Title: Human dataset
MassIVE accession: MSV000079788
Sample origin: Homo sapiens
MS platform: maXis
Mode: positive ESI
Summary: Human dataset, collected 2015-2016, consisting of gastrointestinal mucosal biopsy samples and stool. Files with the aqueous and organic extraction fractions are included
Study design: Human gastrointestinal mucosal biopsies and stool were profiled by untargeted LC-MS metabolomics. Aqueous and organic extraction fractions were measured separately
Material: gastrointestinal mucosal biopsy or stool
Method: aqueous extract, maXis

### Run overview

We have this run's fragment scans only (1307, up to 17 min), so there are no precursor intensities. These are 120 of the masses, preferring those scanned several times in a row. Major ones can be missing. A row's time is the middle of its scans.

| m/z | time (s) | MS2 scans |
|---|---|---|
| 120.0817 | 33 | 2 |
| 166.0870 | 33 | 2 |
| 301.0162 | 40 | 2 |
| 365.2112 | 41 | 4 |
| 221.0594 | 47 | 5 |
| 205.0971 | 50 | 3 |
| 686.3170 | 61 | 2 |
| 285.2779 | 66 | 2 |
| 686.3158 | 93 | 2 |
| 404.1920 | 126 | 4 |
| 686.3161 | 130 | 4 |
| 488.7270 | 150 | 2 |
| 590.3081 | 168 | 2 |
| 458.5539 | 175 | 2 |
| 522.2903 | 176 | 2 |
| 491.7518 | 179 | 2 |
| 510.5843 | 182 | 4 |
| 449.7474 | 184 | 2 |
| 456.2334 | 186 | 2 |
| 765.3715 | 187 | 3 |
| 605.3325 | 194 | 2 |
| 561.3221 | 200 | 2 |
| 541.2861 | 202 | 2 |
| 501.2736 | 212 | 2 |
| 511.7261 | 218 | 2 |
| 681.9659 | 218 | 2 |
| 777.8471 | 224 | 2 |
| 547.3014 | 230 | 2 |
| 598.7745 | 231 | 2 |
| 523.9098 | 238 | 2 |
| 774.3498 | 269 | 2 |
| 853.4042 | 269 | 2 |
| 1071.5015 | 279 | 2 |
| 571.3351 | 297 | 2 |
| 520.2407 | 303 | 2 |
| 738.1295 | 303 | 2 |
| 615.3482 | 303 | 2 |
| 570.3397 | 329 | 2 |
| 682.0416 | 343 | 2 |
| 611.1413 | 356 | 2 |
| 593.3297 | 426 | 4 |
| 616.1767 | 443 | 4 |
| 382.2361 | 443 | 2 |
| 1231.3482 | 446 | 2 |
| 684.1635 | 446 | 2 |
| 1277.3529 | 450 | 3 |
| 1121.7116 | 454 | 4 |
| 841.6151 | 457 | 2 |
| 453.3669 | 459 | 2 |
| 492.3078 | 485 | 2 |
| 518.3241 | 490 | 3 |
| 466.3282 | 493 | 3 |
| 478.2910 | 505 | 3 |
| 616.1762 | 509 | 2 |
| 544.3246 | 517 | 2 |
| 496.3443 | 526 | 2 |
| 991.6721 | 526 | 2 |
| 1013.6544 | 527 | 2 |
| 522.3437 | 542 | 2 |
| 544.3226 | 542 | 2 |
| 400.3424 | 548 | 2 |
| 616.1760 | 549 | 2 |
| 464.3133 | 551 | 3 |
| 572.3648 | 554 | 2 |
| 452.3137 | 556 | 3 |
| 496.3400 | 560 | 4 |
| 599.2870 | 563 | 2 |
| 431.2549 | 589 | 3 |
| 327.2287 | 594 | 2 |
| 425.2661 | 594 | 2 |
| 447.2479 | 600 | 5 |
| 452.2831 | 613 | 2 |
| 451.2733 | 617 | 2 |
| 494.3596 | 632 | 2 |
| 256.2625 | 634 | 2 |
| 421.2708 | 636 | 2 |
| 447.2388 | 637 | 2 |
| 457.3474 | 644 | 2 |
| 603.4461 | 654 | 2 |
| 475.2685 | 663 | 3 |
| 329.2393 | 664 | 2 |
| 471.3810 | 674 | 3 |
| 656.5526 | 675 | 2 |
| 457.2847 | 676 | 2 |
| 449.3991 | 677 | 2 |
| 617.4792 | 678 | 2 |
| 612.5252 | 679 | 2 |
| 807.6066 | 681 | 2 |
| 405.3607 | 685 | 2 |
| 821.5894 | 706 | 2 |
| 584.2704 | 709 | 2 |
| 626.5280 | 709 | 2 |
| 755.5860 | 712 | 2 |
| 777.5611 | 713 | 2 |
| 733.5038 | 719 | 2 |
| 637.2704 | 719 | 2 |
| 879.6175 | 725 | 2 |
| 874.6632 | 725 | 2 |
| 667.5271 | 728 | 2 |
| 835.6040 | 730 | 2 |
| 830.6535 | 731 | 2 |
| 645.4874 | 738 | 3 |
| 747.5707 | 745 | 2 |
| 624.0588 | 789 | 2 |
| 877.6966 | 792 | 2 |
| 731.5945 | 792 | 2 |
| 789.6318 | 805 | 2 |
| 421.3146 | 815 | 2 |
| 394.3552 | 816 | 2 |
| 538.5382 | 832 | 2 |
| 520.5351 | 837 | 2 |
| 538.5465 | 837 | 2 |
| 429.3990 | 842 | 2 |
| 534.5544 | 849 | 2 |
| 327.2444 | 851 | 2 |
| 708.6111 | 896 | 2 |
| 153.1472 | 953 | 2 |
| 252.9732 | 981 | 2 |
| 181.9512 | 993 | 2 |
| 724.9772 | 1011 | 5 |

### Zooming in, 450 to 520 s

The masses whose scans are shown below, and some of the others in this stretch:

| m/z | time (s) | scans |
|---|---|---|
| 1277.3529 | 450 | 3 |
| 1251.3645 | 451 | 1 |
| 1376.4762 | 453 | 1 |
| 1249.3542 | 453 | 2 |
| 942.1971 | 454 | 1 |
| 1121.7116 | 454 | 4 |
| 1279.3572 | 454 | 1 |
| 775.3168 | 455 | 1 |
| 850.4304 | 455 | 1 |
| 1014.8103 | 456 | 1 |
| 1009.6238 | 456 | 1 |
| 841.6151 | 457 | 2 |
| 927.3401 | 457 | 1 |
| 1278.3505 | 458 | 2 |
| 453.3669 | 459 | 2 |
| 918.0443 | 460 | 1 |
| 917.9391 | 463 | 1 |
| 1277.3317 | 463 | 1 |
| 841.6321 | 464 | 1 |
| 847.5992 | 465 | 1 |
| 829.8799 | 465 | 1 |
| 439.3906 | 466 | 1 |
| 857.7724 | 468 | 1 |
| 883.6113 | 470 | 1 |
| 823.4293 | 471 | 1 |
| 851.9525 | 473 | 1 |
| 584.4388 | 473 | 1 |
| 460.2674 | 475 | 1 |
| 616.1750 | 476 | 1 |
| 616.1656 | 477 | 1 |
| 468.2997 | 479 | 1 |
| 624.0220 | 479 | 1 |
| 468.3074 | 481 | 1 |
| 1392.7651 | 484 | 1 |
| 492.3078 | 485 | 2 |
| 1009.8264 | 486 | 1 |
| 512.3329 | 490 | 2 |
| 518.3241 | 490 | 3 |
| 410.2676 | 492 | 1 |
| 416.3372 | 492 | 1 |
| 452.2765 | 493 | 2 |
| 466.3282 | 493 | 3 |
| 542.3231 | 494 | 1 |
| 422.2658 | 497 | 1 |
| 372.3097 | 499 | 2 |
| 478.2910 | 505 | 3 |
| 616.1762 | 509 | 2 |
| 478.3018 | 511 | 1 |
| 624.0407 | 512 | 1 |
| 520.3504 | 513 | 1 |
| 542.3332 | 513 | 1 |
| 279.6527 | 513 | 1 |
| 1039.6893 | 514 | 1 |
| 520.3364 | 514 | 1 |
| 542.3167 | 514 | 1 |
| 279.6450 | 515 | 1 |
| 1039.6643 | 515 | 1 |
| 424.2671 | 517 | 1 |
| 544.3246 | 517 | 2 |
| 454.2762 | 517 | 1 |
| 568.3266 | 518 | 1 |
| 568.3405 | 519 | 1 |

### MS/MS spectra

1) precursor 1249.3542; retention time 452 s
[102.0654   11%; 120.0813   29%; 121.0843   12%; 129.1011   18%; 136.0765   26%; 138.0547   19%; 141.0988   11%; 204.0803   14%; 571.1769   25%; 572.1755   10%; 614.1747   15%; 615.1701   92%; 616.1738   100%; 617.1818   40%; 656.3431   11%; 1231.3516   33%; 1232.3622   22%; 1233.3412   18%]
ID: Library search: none. No formula scored well. Precursor loses H2O to 1231.3516. Small ions: 120.0813 C8H10N+, 102.0654 C3H8N3O+.

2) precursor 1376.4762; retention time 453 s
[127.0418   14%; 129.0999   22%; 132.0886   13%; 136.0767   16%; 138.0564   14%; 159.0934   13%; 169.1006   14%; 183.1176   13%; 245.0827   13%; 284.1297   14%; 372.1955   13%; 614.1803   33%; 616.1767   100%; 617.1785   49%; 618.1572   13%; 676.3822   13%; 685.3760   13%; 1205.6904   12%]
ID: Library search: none. No formula scored well. Small ions: 136.0767 C8H10NO+.

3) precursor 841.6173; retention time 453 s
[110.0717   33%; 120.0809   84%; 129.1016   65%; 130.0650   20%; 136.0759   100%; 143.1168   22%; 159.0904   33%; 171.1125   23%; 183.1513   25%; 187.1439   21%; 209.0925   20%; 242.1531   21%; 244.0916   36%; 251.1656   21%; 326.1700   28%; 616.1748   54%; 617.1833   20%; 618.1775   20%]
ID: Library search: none. No formula scored well. Small ions: 130.0650 C9H8N+, 120.0809 C8H10N+.

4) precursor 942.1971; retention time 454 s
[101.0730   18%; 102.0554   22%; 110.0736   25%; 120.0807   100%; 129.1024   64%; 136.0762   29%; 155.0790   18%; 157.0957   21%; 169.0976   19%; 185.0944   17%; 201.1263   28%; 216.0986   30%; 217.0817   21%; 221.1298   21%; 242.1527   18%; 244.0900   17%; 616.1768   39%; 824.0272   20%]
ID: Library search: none. No formula scored well. Small ions: 120.0807 C8H10N+, 102.0554 C4H8NO2+.

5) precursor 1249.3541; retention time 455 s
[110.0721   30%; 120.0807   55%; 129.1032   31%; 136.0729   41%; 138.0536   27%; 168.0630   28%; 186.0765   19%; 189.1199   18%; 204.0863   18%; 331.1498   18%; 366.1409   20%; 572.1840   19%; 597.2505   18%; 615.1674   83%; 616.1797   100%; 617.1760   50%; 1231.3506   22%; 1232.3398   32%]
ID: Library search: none. No formula scored well. Precursor loses NH3 to 1232.3398, H2O to 1231.3506. Small ions: 120.0807 C8H10N+.

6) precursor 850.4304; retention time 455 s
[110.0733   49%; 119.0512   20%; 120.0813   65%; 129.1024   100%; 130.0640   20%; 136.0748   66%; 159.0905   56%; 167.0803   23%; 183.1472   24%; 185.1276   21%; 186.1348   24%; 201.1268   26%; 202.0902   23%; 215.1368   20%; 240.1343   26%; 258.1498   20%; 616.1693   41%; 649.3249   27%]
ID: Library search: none. No formula scored well. Small ions: 120.0813 C8H10N+.

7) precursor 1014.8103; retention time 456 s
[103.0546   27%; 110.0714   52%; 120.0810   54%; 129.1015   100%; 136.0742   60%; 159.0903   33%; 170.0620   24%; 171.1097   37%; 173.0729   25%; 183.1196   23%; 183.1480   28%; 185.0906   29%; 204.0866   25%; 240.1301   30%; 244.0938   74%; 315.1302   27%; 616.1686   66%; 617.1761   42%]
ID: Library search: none. No formula scored well. Small ions: 120.0810 C8H10N+, 103.0546 C8H7+.

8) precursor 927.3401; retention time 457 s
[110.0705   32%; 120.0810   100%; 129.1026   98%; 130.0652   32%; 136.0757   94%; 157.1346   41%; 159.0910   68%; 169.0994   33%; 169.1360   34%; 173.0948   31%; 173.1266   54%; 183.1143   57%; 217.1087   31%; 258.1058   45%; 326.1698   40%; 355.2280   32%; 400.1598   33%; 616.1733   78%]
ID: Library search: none. No formula scored well. Small ions: 157.1346 C8H17N2O+, 130.0652 C9H8N+, 120.0810 C8H10N+.

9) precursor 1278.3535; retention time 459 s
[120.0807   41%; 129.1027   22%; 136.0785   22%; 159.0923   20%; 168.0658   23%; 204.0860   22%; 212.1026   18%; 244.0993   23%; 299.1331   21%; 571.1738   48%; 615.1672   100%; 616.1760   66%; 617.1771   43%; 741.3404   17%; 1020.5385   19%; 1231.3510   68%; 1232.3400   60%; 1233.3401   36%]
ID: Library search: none. No formula scored well. Precursor loses CH3NO to 1233.3401. Small ions: 120.0807 C8H10N+.

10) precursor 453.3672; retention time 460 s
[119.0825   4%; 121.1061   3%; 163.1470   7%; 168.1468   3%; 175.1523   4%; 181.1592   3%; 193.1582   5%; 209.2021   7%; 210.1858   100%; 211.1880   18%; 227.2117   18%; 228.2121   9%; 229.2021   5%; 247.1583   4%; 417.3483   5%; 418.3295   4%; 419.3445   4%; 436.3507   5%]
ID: Best ion formula, uncertain: C26H49N2O4+. A better scan would help confirm this.

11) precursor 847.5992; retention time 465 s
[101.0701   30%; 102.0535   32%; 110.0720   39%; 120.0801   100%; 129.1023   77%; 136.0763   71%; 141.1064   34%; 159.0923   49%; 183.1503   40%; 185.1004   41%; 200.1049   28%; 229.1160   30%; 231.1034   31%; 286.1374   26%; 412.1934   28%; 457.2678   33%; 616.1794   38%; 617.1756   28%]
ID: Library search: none. No formula scored well. Small ions: 101.0701 C4H9N2O+.

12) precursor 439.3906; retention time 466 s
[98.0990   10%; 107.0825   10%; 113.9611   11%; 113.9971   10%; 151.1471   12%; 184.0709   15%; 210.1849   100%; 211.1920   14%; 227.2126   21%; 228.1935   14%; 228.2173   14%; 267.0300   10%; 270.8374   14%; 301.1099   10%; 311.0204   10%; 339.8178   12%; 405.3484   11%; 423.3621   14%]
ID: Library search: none. Tentative formulas, best first: C26H51N2O3+ 0.11.

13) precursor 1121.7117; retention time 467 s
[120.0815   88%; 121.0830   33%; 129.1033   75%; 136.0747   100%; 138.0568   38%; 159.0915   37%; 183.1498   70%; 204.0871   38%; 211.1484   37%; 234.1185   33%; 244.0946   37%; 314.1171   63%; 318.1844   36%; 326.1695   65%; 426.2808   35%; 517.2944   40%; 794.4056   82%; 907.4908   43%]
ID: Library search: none. No formula scored well. Small ions: 120.0815 C8H10N+.

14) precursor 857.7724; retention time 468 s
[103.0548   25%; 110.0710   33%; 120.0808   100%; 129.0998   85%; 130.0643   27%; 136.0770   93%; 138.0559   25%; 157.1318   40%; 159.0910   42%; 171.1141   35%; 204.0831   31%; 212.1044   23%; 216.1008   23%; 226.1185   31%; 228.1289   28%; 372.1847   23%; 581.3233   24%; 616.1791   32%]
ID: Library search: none. No formula scored well. Small ions: 138.0559 C7H8NO2+, 136.0770 C8H10NO+, 120.0808 C8H10N+, 103.0548 C8H7+.

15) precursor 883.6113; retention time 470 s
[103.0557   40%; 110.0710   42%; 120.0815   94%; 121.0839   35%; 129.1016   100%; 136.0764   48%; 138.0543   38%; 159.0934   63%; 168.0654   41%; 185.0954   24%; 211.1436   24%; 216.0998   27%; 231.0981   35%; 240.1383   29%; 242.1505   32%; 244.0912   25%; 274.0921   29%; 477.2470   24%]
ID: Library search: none. No formula scored well. Small ions: 120.0815 C8H10N+.

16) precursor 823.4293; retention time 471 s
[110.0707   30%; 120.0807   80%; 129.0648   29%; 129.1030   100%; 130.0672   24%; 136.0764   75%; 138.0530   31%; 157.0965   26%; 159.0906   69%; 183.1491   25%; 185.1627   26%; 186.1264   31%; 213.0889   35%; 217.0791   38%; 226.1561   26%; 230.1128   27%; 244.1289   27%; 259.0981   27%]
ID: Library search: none. No formula scored well. Small ions: 120.0807 C8H10N+.

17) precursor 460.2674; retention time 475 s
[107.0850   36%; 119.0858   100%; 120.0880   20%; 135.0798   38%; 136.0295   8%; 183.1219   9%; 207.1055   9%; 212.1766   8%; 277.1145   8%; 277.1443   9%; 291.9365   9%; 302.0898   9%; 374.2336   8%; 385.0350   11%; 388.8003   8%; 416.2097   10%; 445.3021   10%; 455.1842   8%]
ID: The ion is C26H38NO6+.

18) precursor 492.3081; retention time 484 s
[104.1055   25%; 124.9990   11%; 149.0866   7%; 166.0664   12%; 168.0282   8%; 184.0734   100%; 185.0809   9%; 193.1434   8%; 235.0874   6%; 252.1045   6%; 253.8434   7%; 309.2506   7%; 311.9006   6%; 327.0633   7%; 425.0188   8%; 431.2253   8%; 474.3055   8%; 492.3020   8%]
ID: Tentatively the lipid LPC 16:2 (C24H46NO7P, [M+H]+).

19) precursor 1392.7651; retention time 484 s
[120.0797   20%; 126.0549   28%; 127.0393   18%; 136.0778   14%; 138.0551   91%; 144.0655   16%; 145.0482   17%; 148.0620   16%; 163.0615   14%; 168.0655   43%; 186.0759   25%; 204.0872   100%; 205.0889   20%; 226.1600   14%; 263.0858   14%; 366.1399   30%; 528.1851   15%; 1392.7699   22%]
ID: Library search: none. No formula scored well. Small ions: 144.0655 C6H10NO3+.

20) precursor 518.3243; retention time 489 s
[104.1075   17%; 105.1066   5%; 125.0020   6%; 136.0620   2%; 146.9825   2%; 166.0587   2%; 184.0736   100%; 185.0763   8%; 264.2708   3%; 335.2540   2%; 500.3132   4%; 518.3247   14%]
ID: Likely formula C26H48NO7P ([M+H]+, ion C26H49NO7P+). Class: Glycerophospholipids.

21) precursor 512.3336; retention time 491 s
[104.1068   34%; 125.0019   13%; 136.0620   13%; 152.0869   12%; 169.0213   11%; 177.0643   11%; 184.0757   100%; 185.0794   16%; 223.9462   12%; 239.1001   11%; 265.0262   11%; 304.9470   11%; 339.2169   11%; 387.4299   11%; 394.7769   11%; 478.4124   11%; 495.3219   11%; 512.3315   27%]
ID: Best ion formula, uncertain: C24H51NO8P+.

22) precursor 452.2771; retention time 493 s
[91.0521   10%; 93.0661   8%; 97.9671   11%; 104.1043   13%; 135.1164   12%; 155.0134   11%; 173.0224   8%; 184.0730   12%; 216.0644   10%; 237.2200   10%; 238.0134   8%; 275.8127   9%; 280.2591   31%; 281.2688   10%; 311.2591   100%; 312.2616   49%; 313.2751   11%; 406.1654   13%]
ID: Fragment formulas: 311.2591 C19H35O3+, 135.1164 C10H15+. The ion is C21H43NO7P+. Class: Glycerophospholipids.

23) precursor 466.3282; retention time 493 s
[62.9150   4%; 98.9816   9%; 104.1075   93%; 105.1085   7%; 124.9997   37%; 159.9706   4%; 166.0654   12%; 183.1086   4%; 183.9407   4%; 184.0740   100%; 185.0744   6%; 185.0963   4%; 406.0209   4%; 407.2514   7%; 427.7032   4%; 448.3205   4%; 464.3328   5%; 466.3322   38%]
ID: Tentatively the lipid LPC O-15:1 (C23H48NO6P, [M+H]+).

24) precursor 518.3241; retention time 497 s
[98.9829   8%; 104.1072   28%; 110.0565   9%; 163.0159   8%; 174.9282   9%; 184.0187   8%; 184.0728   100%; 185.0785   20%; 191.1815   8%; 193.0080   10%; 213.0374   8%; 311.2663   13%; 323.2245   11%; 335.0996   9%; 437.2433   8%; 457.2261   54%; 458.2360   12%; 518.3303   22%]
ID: Tentatively the lipid LPC 18:3 (C26H48NO7P, [M+H]+).

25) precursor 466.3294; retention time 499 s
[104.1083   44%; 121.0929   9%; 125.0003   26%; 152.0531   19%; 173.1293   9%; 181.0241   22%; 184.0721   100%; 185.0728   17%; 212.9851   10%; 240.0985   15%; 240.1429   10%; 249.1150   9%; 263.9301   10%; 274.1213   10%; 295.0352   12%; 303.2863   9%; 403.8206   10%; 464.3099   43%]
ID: Likely the lipid LPC O-15:1 (C23H48NO6P, [M+H]+).

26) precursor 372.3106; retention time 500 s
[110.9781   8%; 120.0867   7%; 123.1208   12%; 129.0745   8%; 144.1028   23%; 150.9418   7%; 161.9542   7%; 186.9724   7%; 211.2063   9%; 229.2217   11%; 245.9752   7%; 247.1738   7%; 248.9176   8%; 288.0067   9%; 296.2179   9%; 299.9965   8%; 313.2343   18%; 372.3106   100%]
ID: Best ion formula, uncertain: C21H42NO4+.

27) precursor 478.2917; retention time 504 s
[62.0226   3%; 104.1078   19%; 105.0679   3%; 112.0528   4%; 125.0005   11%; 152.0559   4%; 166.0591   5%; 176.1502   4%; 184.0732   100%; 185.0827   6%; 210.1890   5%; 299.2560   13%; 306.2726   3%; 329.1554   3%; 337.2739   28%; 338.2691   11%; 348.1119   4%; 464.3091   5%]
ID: Fragment formulas: 337.2739 C21H37O3+, 299.2560 C18H35O3+, 184.0732 C5H15NO4P+, 104.1078 C5H14NO+. The ion is C23H45NO7P+. Class: Glycerophospholipids.

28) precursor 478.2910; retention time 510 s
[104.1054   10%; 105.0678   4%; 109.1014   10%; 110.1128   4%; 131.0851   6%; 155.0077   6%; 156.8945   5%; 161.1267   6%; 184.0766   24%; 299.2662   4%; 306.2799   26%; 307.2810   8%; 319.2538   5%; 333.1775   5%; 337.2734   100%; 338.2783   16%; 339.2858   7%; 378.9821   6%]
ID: Peaks explained: 337.2734 C21H37O3+, 306.2799 C20H36NO+, 184.0766 C12H10NO+, 131.0851 C10H11+, 109.1014 C8H13+. The ion is C23H45NO7P+. Class: Glycerophospholipids.

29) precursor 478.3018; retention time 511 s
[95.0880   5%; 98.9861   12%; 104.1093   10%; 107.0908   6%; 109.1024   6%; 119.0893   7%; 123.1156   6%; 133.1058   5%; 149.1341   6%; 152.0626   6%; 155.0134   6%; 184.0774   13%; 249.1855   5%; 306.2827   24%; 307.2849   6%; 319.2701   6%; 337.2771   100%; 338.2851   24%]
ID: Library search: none. No formula scored well. Small ions: 109.1024 C8H13+.

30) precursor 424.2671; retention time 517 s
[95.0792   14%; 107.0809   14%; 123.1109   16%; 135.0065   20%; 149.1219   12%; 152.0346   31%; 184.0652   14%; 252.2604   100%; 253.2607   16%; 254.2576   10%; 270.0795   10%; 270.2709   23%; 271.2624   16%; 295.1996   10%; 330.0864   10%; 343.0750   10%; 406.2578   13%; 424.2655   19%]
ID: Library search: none. No formula scored well. Precursor loses H2O to 406.2578. Small ions: 107.0809 C3H11N2O2+.

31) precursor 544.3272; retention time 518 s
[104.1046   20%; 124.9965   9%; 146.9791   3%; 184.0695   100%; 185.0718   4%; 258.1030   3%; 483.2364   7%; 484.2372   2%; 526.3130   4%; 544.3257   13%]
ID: The ion is C26H50NNaO7P+. Class: Glycerophospholipids. The selected precursor is its M+2 isotope peak.

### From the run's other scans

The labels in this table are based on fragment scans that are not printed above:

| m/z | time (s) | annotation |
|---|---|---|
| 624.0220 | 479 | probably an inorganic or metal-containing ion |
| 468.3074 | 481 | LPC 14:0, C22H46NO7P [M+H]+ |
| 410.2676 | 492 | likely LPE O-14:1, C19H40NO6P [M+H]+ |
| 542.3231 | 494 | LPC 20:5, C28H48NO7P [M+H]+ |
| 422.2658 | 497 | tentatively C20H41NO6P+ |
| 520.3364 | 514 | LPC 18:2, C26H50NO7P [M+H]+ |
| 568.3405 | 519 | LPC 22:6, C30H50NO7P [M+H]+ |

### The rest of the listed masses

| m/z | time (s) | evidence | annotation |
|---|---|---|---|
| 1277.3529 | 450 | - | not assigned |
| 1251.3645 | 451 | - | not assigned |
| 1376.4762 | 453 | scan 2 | not assigned |
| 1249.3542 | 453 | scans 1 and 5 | not assigned |
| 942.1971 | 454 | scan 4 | not assigned |
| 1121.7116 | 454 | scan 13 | not assigned |
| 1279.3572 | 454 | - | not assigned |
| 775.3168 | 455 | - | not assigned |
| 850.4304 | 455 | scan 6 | not assigned |
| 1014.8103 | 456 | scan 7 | not assigned |
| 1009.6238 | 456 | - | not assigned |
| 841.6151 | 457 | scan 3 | not assigned |
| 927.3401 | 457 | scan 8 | not assigned |
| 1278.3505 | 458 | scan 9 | not assigned |
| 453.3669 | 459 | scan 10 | tentatively C26H49N2O4+ |
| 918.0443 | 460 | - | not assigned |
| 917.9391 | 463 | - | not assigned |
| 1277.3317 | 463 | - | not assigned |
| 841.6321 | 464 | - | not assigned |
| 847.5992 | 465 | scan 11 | not assigned |
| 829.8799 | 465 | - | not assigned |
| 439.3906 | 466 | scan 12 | not assigned |
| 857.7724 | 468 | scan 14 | not assigned |
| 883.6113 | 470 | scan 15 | not assigned |
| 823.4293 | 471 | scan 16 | not assigned |
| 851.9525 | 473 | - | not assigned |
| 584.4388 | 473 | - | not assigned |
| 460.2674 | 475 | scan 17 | C26H38NO6+ |
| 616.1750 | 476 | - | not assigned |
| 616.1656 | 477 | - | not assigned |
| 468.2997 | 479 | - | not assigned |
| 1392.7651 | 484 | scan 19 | not assigned |
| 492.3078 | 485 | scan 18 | tentatively LPC 16:2, C24H46NO7P [M+H]+ |
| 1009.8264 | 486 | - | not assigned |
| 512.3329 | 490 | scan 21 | tentatively C24H51NO8P+ |
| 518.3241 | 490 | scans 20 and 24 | tentatively LPC 18:3, C26H48NO7P [M+H]+ |
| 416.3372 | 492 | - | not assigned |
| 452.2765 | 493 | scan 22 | C21H43NO7P+ |
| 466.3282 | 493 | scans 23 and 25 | likely LPC O-15:1, C23H48NO6P [M+H]+ |
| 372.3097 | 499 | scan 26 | tentatively C21H42NO4+ |
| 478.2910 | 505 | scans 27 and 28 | C23H45NO7P+ |
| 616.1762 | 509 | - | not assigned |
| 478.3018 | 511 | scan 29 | not assigned |
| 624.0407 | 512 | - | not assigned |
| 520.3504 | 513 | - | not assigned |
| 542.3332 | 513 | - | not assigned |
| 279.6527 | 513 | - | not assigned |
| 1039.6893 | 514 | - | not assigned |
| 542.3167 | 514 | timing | probably [M+Na]+ of the molecule that gives 520.3364 (LPC 18:2) |
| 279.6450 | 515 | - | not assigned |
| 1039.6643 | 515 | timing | probably [2M+H]+ of the molecule that gives 520.3364 (LPC 18:2) |
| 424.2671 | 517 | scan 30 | not assigned |
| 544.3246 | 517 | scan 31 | perhaps an isotope peak of C26H50NNaO7P+ |
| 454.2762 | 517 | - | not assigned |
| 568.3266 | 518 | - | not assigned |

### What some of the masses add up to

- At 514 s, 3 masses probably come from one molecule, LPC 18:2 (C26H50NO7P): 520.3364 [M+H]+, 542.3167 [M+Na]+ and 1039.6643 [2M+H]+.